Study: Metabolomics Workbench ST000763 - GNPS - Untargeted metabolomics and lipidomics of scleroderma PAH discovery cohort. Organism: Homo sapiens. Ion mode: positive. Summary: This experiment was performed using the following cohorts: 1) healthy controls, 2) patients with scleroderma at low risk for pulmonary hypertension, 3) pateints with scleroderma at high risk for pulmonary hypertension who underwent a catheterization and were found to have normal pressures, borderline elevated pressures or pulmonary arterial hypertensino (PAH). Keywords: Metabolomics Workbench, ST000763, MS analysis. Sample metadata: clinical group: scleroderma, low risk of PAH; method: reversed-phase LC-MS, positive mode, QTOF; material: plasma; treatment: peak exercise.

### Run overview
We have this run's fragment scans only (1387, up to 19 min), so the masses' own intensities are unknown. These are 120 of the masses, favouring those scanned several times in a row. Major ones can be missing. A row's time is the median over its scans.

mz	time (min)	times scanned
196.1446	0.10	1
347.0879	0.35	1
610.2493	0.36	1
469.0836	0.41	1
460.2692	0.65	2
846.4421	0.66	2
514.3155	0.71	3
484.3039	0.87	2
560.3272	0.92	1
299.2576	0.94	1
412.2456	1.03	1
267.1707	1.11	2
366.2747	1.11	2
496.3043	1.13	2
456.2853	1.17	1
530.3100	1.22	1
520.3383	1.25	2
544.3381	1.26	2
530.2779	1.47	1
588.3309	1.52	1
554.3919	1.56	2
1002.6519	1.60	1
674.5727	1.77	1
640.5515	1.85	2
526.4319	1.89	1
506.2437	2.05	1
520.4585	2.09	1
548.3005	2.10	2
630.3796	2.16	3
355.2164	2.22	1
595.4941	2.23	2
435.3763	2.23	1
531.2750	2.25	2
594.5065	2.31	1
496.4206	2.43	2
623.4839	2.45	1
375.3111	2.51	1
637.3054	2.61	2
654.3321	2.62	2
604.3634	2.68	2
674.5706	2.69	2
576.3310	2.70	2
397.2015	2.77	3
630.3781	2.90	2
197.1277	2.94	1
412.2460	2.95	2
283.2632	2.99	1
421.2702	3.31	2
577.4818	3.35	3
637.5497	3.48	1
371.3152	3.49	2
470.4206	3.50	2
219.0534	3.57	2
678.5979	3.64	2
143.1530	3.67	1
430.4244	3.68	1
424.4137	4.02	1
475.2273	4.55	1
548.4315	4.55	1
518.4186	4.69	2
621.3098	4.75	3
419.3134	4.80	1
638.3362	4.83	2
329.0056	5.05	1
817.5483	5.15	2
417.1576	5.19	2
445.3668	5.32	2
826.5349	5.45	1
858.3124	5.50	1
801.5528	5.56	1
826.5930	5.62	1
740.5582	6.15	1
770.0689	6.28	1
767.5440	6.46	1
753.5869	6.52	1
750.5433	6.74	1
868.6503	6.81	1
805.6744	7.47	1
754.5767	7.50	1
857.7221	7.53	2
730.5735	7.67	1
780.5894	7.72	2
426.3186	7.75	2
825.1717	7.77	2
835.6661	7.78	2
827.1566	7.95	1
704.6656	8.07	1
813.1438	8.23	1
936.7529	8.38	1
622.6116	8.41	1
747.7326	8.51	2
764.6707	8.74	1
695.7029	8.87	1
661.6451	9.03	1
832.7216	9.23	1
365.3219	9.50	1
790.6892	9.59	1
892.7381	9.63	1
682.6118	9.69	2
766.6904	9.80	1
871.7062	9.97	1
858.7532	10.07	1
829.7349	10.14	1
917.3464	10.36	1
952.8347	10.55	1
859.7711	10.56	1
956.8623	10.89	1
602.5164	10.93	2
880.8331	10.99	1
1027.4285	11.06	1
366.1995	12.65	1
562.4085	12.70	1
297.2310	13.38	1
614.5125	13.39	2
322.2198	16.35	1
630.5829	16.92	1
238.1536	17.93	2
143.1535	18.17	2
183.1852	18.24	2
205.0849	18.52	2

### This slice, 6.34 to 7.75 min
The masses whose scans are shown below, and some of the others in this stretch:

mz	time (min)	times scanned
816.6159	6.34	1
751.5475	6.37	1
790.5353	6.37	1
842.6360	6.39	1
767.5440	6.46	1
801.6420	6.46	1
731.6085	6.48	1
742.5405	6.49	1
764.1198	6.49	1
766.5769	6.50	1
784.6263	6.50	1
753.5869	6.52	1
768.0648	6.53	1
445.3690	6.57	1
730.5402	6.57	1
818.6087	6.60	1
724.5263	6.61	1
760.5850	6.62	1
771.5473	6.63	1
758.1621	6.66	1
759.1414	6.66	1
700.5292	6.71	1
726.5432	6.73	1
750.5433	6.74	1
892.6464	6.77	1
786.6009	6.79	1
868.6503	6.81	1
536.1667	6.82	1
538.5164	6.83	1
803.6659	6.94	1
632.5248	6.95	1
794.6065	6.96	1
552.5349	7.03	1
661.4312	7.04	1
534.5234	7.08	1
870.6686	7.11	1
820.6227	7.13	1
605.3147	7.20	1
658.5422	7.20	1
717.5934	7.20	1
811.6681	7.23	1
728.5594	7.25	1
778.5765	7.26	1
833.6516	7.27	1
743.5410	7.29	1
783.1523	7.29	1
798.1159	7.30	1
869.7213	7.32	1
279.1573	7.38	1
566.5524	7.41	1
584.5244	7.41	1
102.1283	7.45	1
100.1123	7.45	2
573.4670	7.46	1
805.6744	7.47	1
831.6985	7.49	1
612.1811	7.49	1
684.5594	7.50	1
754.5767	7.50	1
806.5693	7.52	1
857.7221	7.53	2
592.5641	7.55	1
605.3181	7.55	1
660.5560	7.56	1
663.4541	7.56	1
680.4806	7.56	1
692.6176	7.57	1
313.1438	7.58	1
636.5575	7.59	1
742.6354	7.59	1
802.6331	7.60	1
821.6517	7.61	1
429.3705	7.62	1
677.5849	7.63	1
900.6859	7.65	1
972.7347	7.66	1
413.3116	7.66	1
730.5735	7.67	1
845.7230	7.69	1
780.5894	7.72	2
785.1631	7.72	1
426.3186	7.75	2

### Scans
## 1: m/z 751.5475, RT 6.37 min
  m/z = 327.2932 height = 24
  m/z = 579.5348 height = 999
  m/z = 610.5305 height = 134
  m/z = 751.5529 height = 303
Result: Tentative composition C40H80O10P+.
Annotated peaks:
- 579.5348 C37H71O4+
- 751.5529 C40H80O10P+ (precursor)

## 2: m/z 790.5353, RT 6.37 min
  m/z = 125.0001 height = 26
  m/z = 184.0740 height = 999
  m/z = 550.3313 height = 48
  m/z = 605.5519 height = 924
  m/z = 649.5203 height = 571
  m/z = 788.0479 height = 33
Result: Tentative composition C45H77NO8P+. Likely class: Glycerophospholipids.
Annotated peaks:
- 184.0740 C5H15NO4P+
- 550.3313 C30H49NO6P+
- 605.5519 C39H73O4+
- 649.5203 C43H69O4+

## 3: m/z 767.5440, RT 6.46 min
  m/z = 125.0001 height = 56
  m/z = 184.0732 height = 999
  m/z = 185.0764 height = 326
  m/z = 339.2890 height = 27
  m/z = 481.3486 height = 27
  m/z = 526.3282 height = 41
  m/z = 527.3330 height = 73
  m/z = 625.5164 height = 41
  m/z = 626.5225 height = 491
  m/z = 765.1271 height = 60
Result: Tentative composition C43H77NO8P+. The selected precursor is its M+1 isotope peak.

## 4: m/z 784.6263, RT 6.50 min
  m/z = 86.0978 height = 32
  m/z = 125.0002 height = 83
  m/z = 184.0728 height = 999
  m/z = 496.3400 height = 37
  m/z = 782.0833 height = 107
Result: Tentative composition C45H87NO7P+.
Annotated peaks:
- 125.0002 C2H6O4P+
- 184.0728 C5H15NO4P+

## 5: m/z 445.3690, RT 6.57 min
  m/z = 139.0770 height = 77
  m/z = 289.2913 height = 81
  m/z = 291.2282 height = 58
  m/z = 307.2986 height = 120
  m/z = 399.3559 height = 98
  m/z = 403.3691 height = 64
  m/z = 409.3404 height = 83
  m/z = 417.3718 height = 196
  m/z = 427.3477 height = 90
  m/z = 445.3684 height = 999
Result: The ion is C29H49O3+. This scan alone may not settle the call.

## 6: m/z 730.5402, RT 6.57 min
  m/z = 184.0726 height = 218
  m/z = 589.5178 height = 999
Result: Tentative composition C40H77NO8P+. Likely class: Glycerophospholipids.
Annotated peaks:
- 184.0726 C5H15NO4P+
- 589.5178 C38H69O4+

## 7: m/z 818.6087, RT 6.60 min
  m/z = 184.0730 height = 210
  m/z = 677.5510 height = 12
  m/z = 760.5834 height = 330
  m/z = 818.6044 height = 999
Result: Tentative composition C48H85NO7P+. This scan alone may not settle the call.

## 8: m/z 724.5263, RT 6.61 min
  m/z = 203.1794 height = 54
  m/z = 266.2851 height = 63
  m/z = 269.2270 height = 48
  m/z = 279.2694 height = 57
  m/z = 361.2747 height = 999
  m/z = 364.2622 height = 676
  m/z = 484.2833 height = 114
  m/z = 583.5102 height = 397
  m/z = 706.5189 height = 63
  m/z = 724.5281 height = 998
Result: Tentatively the lipid PE O-36:5 (C41H74NO7P, [M+H]+).
Annotated peaks:
- 203.1794 C15H23+
- 266.2851 C18H36N+
- 269.2270 C20H29+
- 279.2694 C19H35O+
- 361.2747 C23H37O3+
- 484.2833 C25H43NO6P+
- 583.5102 C39H67O3+
- 706.5189 C41H73NO6P+
- 724.5281 C41H75NO7P+ (precursor)

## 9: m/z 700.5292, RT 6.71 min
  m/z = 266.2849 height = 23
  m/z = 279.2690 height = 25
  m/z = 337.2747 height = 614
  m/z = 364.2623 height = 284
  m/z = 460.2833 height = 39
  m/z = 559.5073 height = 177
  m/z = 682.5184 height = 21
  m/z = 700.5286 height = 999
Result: Tentatively the lipid PE O-34:3 (C39H74NO7P, [M+H]+).
Annotated peaks:
- 279.2690 C19H35O+
- 337.2747 C21H37O3+
- 460.2833 C23H43NO6P+
- 559.5073 C37H67O3+
- 700.5286 C39H75NO7P+ (precursor)

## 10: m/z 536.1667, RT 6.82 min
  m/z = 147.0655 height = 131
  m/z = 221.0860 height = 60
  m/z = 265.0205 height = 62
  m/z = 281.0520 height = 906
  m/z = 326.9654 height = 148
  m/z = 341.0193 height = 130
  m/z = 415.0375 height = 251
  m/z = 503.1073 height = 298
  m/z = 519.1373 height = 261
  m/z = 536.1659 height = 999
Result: Likely siloxane background ion.

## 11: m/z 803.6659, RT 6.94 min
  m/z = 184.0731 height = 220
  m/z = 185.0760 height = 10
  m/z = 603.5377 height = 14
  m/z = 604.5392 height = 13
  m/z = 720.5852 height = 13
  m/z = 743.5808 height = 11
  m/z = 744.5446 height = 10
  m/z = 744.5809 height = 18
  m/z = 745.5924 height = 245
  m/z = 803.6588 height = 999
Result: Tentative composition C45H92N2O7P+. This scan alone may not settle the call.

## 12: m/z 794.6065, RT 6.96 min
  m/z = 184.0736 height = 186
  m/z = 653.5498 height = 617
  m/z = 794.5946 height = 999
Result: Tentatively the lipid PC O-38:5 (C46H84NO7P, [M+H]+).
Annotated peaks:
- 184.0736 C5H15NO4P+

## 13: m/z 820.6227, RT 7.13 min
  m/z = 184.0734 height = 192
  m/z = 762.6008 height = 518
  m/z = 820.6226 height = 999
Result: Tentative composition C48H87NO7P+. This scan alone may not settle the call.

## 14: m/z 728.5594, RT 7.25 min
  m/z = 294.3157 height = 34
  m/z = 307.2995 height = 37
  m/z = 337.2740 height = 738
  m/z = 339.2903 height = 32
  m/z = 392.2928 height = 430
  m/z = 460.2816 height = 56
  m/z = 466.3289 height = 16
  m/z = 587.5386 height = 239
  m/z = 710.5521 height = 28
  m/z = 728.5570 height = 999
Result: Tentatively the lipid PE O-36:3 (C41H78NO7P, [M+H]+).
Annotated peaks:
- 294.3157 C20H40N+
- 307.2995 C21H39O+
- 337.2740 C21H37O3+
- 339.2903 C21H39O3+
- 460.2816 C23H43NO6P+
- 587.5386 C39H71O3+
- 728.5570 C41H79NO7P+ (precursor)

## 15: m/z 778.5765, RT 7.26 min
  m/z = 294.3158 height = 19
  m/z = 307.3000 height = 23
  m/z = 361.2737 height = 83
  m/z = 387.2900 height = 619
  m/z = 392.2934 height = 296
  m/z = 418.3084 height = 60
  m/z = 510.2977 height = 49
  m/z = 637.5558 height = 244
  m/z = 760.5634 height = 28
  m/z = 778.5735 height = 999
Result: Tentatively the lipid PE O-40:6 (C45H80NO7P, [M+H]+).
Annotated peaks:
- 361.2737 C23H37O3+
- 387.2900 C25H39O3+
- 510.2977 C27H45NO6P+
- 637.5558 C43H73O3+
- 760.5634 C45H79NO6P+
- 778.5735 C45H81NO7P+ (precursor)

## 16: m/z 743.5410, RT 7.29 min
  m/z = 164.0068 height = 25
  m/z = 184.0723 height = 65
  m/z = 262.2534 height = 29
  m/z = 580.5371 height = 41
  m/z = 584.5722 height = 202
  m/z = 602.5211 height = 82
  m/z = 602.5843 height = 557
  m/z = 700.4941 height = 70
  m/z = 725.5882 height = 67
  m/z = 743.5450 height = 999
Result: Tentative composition C39H78NNaO8P+. The selected precursor is its M+1 isotope peak.

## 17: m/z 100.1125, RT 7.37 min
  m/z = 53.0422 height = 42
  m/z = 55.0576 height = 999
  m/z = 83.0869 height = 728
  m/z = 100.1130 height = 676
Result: The ion is C6H14N+.

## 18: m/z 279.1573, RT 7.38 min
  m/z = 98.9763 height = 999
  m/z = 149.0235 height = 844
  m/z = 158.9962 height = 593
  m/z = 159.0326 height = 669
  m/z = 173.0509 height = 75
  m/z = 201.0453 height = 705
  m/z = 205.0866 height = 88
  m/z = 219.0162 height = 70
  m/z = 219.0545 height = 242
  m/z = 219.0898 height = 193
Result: Reads as calcium adduct ion (CaC10H27N2O4+).

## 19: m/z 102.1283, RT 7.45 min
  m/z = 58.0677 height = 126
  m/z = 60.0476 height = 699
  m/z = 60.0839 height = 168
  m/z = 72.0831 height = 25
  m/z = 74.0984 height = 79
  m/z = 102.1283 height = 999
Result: Tentative composition C6H16N+.

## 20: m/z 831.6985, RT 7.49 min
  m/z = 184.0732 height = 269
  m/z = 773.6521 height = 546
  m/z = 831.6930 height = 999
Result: Likely the lipid SM 42:1;O3 (C47H95N2O7P, [M+H]+). This scan alone may not settle the call.
Annotated peaks:
- 184.0732 C5H15NO4P+
- 773.6521 C44H90N2O6P+
- 831.6930 C47H96N2O7P+ (precursor)

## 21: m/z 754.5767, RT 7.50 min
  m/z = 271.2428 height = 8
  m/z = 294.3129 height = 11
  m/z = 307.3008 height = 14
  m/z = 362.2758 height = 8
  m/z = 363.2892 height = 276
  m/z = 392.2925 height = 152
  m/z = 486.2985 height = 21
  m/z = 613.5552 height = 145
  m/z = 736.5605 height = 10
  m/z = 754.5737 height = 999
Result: Tentatively the lipid PE O-38:4 (C43H80NO7P, [M+H]+).
Annotated peaks:
- 307.3008 C21H39O+
- 363.2892 C23H39O3+
- 486.2985 C25H45NO6P+
- 613.5552 C41H73O3+
- 754.5737 C43H81NO7P+ (precursor)

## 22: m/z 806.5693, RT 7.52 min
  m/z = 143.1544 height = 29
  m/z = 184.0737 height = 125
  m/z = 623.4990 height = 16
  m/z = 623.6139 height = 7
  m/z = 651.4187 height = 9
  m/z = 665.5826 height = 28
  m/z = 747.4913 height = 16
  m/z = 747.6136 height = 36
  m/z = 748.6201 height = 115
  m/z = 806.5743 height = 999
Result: Tentative composition C46H81NO8P+. This scan alone may not settle the call.

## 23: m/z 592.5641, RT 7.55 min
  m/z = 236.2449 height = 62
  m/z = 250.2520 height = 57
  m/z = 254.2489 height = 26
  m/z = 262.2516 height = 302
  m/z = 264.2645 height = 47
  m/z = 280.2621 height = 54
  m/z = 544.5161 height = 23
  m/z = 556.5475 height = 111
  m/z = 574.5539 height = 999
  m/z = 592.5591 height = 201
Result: Tentatively the lipid Cer 38:2;O2 (C38H73NO3, [M+H]+).
Annotated peaks:
- 250.2520 C17H32N+
- 262.2516 C18H32N+
- 280.2621 C18H34NO+
- 556.5475 C38H70NO+
- 574.5539 C38H72NO2+

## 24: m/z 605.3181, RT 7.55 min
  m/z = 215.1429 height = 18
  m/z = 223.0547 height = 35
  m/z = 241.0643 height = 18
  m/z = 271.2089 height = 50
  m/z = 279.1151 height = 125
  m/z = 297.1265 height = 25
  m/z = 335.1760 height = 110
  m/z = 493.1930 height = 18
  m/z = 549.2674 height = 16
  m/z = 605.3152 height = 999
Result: Likely Bis (2,4-di-tert-butylphenyl) pentaerythritol diphosphite, CC(C)(C)c1ccc(OP2OCC3(CO2)COP(Oc2ccc(C(C)(C)C)cc2C(C)(C)C)OC3)c(C(C)(C)C)c1 (C33H50O6P2, [M+H]+). Likely class: Benzene and substituted derivatives.
Possible structures for C33H50O6P2 [M+H]+ (probability):
- Bis (2,4-di-tert-butylphenyl) pentaerythritol diphosphite, CC(C)(C)c1ccc(OP2OCC3(CO2)COP(Oc2ccc(C(C)(C)C)cc2C(C)(C)C)OC3)c(C(C)(C)C)c1 76%
- not listed 24%
Annotated peaks:
- 215.1429 C15H19O+
- 279.1151 C15H20O3P+
- 493.1930 C25H35O6P2+
- 605.3152 C33H51O6P2+ (precursor)

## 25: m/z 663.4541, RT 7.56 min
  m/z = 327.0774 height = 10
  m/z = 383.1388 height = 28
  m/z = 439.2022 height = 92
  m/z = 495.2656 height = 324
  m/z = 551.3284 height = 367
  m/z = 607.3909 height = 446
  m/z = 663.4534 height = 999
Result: C42H63O4P, seen as [M+H]+. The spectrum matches Tris(2,4-di-tert-butylphenyl)phosphate, CC(C)(C)c1ccc(OP(=O)(Oc2ccc(C(C)(C)C)cc2C(C)(C)C)Oc2ccc(C(C)(C)C)cc2C(C)(C)C)c(C(C)(C)C)c1 (MSI level 2). Stereochemistry is not determined. Class: Organic acids and derivatives > Organic phosphoric acids and derivatives.
Annotated peaks:
- 383.1388 C22H24O4P+
- 439.2022 C26H32O4P+
- 495.2656 C30H40O4P+
- 551.3284 C34H48O4P+
- 607.3909 C38H56O4P+
- 663.4534 C42H64O4P+ (precursor)

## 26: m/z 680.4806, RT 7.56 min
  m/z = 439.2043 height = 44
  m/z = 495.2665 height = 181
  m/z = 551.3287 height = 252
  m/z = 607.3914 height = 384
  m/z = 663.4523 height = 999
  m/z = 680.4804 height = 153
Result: Appears at about the same time as scan 25, and the two masses fit one molecule, C42H63O4P, as [M+H]+ there and [M+NH4]+ here. Likely Tris(2,4-di-tert-butylphenyl)phosphate, CC(C)(C)c1ccc(OP(=O)(Oc2ccc(C(C)(C)C)cc2C(C)(C)C)Oc2ccc(C(C)(C)C)cc2C(C)(C)C)c(C(C)(C)C)c1 (C42H63O4P, [M+NH4]+). Likely class: Organic phosphoric acids and derivatives.
Possible structures for C42H63O4P [M+NH4]+ (probability):
- Tris(2,4-di-tert-butylphenyl)phosphate, CC(C)(C)c1ccc(OP(=O)(Oc2ccc(C(C)(C)C)cc2C(C)(C)C)Oc2ccc(C(C)(C)C)cc2C(C)(C)C)c(C(C)(C)C)c1 73%
- tris(3,5-ditert-butylphenyl) phosphate, CC(C)(C)c1cc(OP(=O)(Oc2cc(C(C)(C)C)cc(C(C)(C)C)c2)Oc2cc(C(C)(C)C)cc(C(C)(C)C)c2)cc(C(C)(C)C)c1 4%
- not listed 23%
Annotated peaks:
- 439.2043 C26H32O4P+
- 495.2665 C30H40O4P+
- 551.3287 C34H48O4P+
- 607.3914 C38H56O4P+
- 663.4523 C42H64O4P+
- 680.4804 C42H67NO4P+ (precursor)

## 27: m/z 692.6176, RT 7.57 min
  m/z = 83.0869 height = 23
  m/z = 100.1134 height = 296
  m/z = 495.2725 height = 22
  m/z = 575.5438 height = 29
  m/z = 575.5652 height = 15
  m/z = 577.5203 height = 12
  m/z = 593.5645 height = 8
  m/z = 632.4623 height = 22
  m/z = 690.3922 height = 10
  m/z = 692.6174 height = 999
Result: Tentative composition C43H82NO5+. This scan alone may not settle the call.

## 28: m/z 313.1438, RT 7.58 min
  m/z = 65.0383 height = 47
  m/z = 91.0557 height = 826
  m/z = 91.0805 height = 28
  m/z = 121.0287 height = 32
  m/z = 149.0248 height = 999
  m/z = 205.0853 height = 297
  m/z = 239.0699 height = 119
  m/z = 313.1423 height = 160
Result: The ion is C19H21O4+. This scan alone may not settle the call.

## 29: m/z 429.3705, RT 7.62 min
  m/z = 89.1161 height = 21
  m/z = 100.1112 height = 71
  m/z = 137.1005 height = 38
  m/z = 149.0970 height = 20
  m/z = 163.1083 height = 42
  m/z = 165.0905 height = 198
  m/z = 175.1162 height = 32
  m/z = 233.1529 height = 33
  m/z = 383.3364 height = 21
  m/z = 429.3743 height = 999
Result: The ion is C29H49O2+. This scan alone may not settle the call.
Annotated peaks:
- 149.0970 C10H13O+
- 165.0905 C10H13O2+
- 233.1529 C15H21O2+
- 429.3743 C29H49O2+ (precursor)

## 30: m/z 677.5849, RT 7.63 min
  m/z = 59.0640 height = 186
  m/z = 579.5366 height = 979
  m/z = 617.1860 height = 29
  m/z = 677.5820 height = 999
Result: Tentative composition C41H77N2O5+. This ion alone may not settle the call.
Annotated peaks:
- 579.5366 C37H71O4+
- 677.5820 C41H77N2O5+ (precursor)

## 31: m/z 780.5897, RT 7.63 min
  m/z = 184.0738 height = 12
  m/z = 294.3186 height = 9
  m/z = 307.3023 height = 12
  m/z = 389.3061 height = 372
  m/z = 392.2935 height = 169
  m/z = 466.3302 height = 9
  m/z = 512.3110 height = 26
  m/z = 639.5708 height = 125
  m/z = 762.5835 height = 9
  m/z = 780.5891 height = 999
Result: Tentatively the lipid PE O-40:5 (C45H82NO7P, [M+H]+).
Annotated peaks:
- 389.3061 C25H41O3+
- 512.3110 C27H47NO6P+
- 639.5708 C43H75O3+
- 780.5891 C45H83NO7P+ (precursor)

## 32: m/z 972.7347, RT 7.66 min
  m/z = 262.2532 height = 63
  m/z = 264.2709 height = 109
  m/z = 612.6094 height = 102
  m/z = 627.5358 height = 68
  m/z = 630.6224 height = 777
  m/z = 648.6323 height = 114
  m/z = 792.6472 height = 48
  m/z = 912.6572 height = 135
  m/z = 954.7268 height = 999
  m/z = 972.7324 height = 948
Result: Tentatively the lipid Hex2Cer 42:2;O2 (C54H101NO13, [M+H]+).
Annotated peaks:
- 262.2532 C18H32N+
- 612.6094 C42H78NO+
- 630.6224 C42H80NO2+
- 648.6323 C42H82NO3+
- 792.6472 C51H86NO5+
- 912.6572 C51H92O13+•
- 954.7268 C54H100NO12+
- 972.7324 C54H102NO13+ (precursor)

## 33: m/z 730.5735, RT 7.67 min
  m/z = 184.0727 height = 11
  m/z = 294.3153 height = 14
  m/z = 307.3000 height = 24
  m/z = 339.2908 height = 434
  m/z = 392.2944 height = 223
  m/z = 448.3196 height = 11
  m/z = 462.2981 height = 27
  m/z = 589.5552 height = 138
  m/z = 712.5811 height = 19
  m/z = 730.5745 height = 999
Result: Tentatively the lipid PE O-36:2 (C41H80NO7P, [M+H]+).
Annotated peaks:
- 307.3000 C21H39O+
- 339.2908 C21H39O3+
- 462.2981 C23H45NO6P+
- 589.5552 C39H73O3+
- 730.5745 C41H81NO7P+ (precursor)

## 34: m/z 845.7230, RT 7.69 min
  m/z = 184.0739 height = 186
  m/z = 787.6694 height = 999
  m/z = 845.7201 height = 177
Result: Tentative composition C48H97N2O9+. This ion alone may not settle the call.
Annotated peaks:
- 787.6694 C46H91O9+
- 845.7201 C48H97N2O9+ (precursor)

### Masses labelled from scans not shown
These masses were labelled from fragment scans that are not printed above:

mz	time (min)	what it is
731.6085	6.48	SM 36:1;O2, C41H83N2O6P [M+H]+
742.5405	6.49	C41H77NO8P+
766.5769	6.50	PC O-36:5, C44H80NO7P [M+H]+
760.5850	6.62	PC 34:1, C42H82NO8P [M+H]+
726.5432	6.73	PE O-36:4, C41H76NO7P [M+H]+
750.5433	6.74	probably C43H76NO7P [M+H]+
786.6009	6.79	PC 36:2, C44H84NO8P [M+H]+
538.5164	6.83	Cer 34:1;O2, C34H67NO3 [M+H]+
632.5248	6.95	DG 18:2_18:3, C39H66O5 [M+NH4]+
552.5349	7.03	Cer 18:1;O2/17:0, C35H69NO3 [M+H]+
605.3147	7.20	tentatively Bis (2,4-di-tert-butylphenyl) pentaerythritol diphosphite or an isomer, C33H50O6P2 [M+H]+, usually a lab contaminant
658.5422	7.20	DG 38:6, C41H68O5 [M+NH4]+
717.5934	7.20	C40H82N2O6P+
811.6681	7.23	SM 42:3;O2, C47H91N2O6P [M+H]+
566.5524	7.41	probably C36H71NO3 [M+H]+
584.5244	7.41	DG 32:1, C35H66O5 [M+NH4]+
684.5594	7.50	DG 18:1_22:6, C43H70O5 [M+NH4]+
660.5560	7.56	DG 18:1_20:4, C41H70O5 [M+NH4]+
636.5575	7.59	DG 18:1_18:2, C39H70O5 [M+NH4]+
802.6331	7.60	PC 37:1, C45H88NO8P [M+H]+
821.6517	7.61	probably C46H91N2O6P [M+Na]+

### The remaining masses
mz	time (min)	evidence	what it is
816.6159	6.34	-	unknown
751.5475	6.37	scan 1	tentatively C40H80O10P+
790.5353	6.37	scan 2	tentatively C45H77NO8P+
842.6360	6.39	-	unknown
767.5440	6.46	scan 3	perhaps an isotope peak of C43H77NO8P+
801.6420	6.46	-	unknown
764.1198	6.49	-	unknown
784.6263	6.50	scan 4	tentatively C45H87NO7P+
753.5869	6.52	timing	probably [M+Na]+ of the molecule that gives 731.6085 (SM 36:1;O2)
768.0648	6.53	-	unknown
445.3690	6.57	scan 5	probably C29H49O3+
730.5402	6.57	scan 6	tentatively C40H77NO8P+
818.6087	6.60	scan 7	tentatively C48H85NO7P+
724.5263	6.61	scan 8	tentatively PE O-36:5, C41H74NO7P [M+H]+
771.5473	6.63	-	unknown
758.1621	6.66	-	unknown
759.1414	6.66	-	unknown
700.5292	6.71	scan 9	tentatively PE O-34:3, C39H74NO7P [M+H]+
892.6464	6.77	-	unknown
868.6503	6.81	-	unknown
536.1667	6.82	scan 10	probably a siloxane background ion
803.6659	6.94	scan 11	tentatively C45H92N2O7P+
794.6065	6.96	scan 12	tentatively PC O-38:5, C46H84NO7P [M+H]+
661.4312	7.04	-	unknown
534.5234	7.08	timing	probably [M+H-H2O]+ of the molecule that gives 552.5349 (Cer 18:1;O2/17:0)
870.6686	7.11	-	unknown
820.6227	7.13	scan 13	tentatively C48H87NO7P+
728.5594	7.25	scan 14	tentatively PE O-36:3, C41H78NO7P [M+H]+
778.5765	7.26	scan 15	tentatively PE O-40:6, C45H80NO7P [M+H]+
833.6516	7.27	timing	probably [M+Na]+ of the molecule that gives 811.6681 (SM 42:3;O2)
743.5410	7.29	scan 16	perhaps an isotope peak of C39H78NNaO8P+
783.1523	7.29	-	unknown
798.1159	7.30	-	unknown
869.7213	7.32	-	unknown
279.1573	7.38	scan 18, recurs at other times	probably a calcium adduct ion (perhaps background, or a peak's tail)
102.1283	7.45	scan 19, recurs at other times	tentatively C6H16N+ (perhaps background, or a peak's tail)
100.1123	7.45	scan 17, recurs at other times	probably C6H14N+ (perhaps background, or a peak's tail)
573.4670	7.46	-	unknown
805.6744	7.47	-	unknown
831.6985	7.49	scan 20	likely SM 42:1;O3, C47H95N2O7P [M+H]+
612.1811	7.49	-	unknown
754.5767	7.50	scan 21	tentatively PE O-38:4, C43H80NO7P [M+H]+
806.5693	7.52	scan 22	tentatively C46H81NO8P+
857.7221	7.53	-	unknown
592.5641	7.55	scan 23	tentatively Cer 38:2;O2, C38H73NO3 [M+H]+
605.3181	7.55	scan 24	likely Bis (2,4-di-tert-butylphenyl) pentaerythritol diphosphite, C33H50O6P2 [M+H]+, usually a lab contaminant
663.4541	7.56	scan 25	putatively Tris(2,4-di-tert-butylphenyl)phosphate, C42H63O4P [M+H]+, usually a lab contaminant
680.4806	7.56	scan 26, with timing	probably [M+NH4]+ of the molecule that gives 663.4541 (putatively Tris(2,4-di-tert-butylphenyl)phosphate), usually a lab contaminant
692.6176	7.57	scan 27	tentatively C43H82NO5+
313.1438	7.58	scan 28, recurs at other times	probably C19H21O4+ (perhaps background, or a peak's tail)
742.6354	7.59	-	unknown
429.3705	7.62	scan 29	probably C29H49O2+
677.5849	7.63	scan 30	tentatively C41H77N2O5+
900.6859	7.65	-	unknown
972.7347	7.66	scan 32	tentatively Hex2Cer 42:2;O2, C54H101NO13 [M+H]+
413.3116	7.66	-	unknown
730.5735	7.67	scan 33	tentatively PE O-36:2, C41H80NO7P [M+H]+
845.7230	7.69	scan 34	tentatively C48H97N2O9+
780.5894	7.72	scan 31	tentatively PE O-40:5, C45H82NO7P [M+H]+
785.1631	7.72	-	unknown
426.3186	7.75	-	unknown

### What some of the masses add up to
- At 6.48 min, 2 masses probably come from one molecule, SM 36:1;O2 (C41H83N2O6P): 731.6085 [M+H]+ and 753.5869 [M+Na]+.
- At 7.03 min, 2 masses probably come from one molecule, Cer 18:1;O2/17:0 (C35H69NO3): 552.5349 [M+H]+ and 534.5234 [M+H-H2O]+.
- At 7.23 min, 2 masses probably come from one molecule, SM 42:3;O2 (C47H91N2O6P): 811.6681 [M+H]+ and 833.6516 [M+Na]+.
- At 7.56 min, 2 masses probably come from one molecule, putatively Tris(2,4-di-tert-butylphenyl)phosphate (C42H63O4P), usually a lab contaminant: 663.4541 [M+H]+ and 680.4806 [M+NH4]+.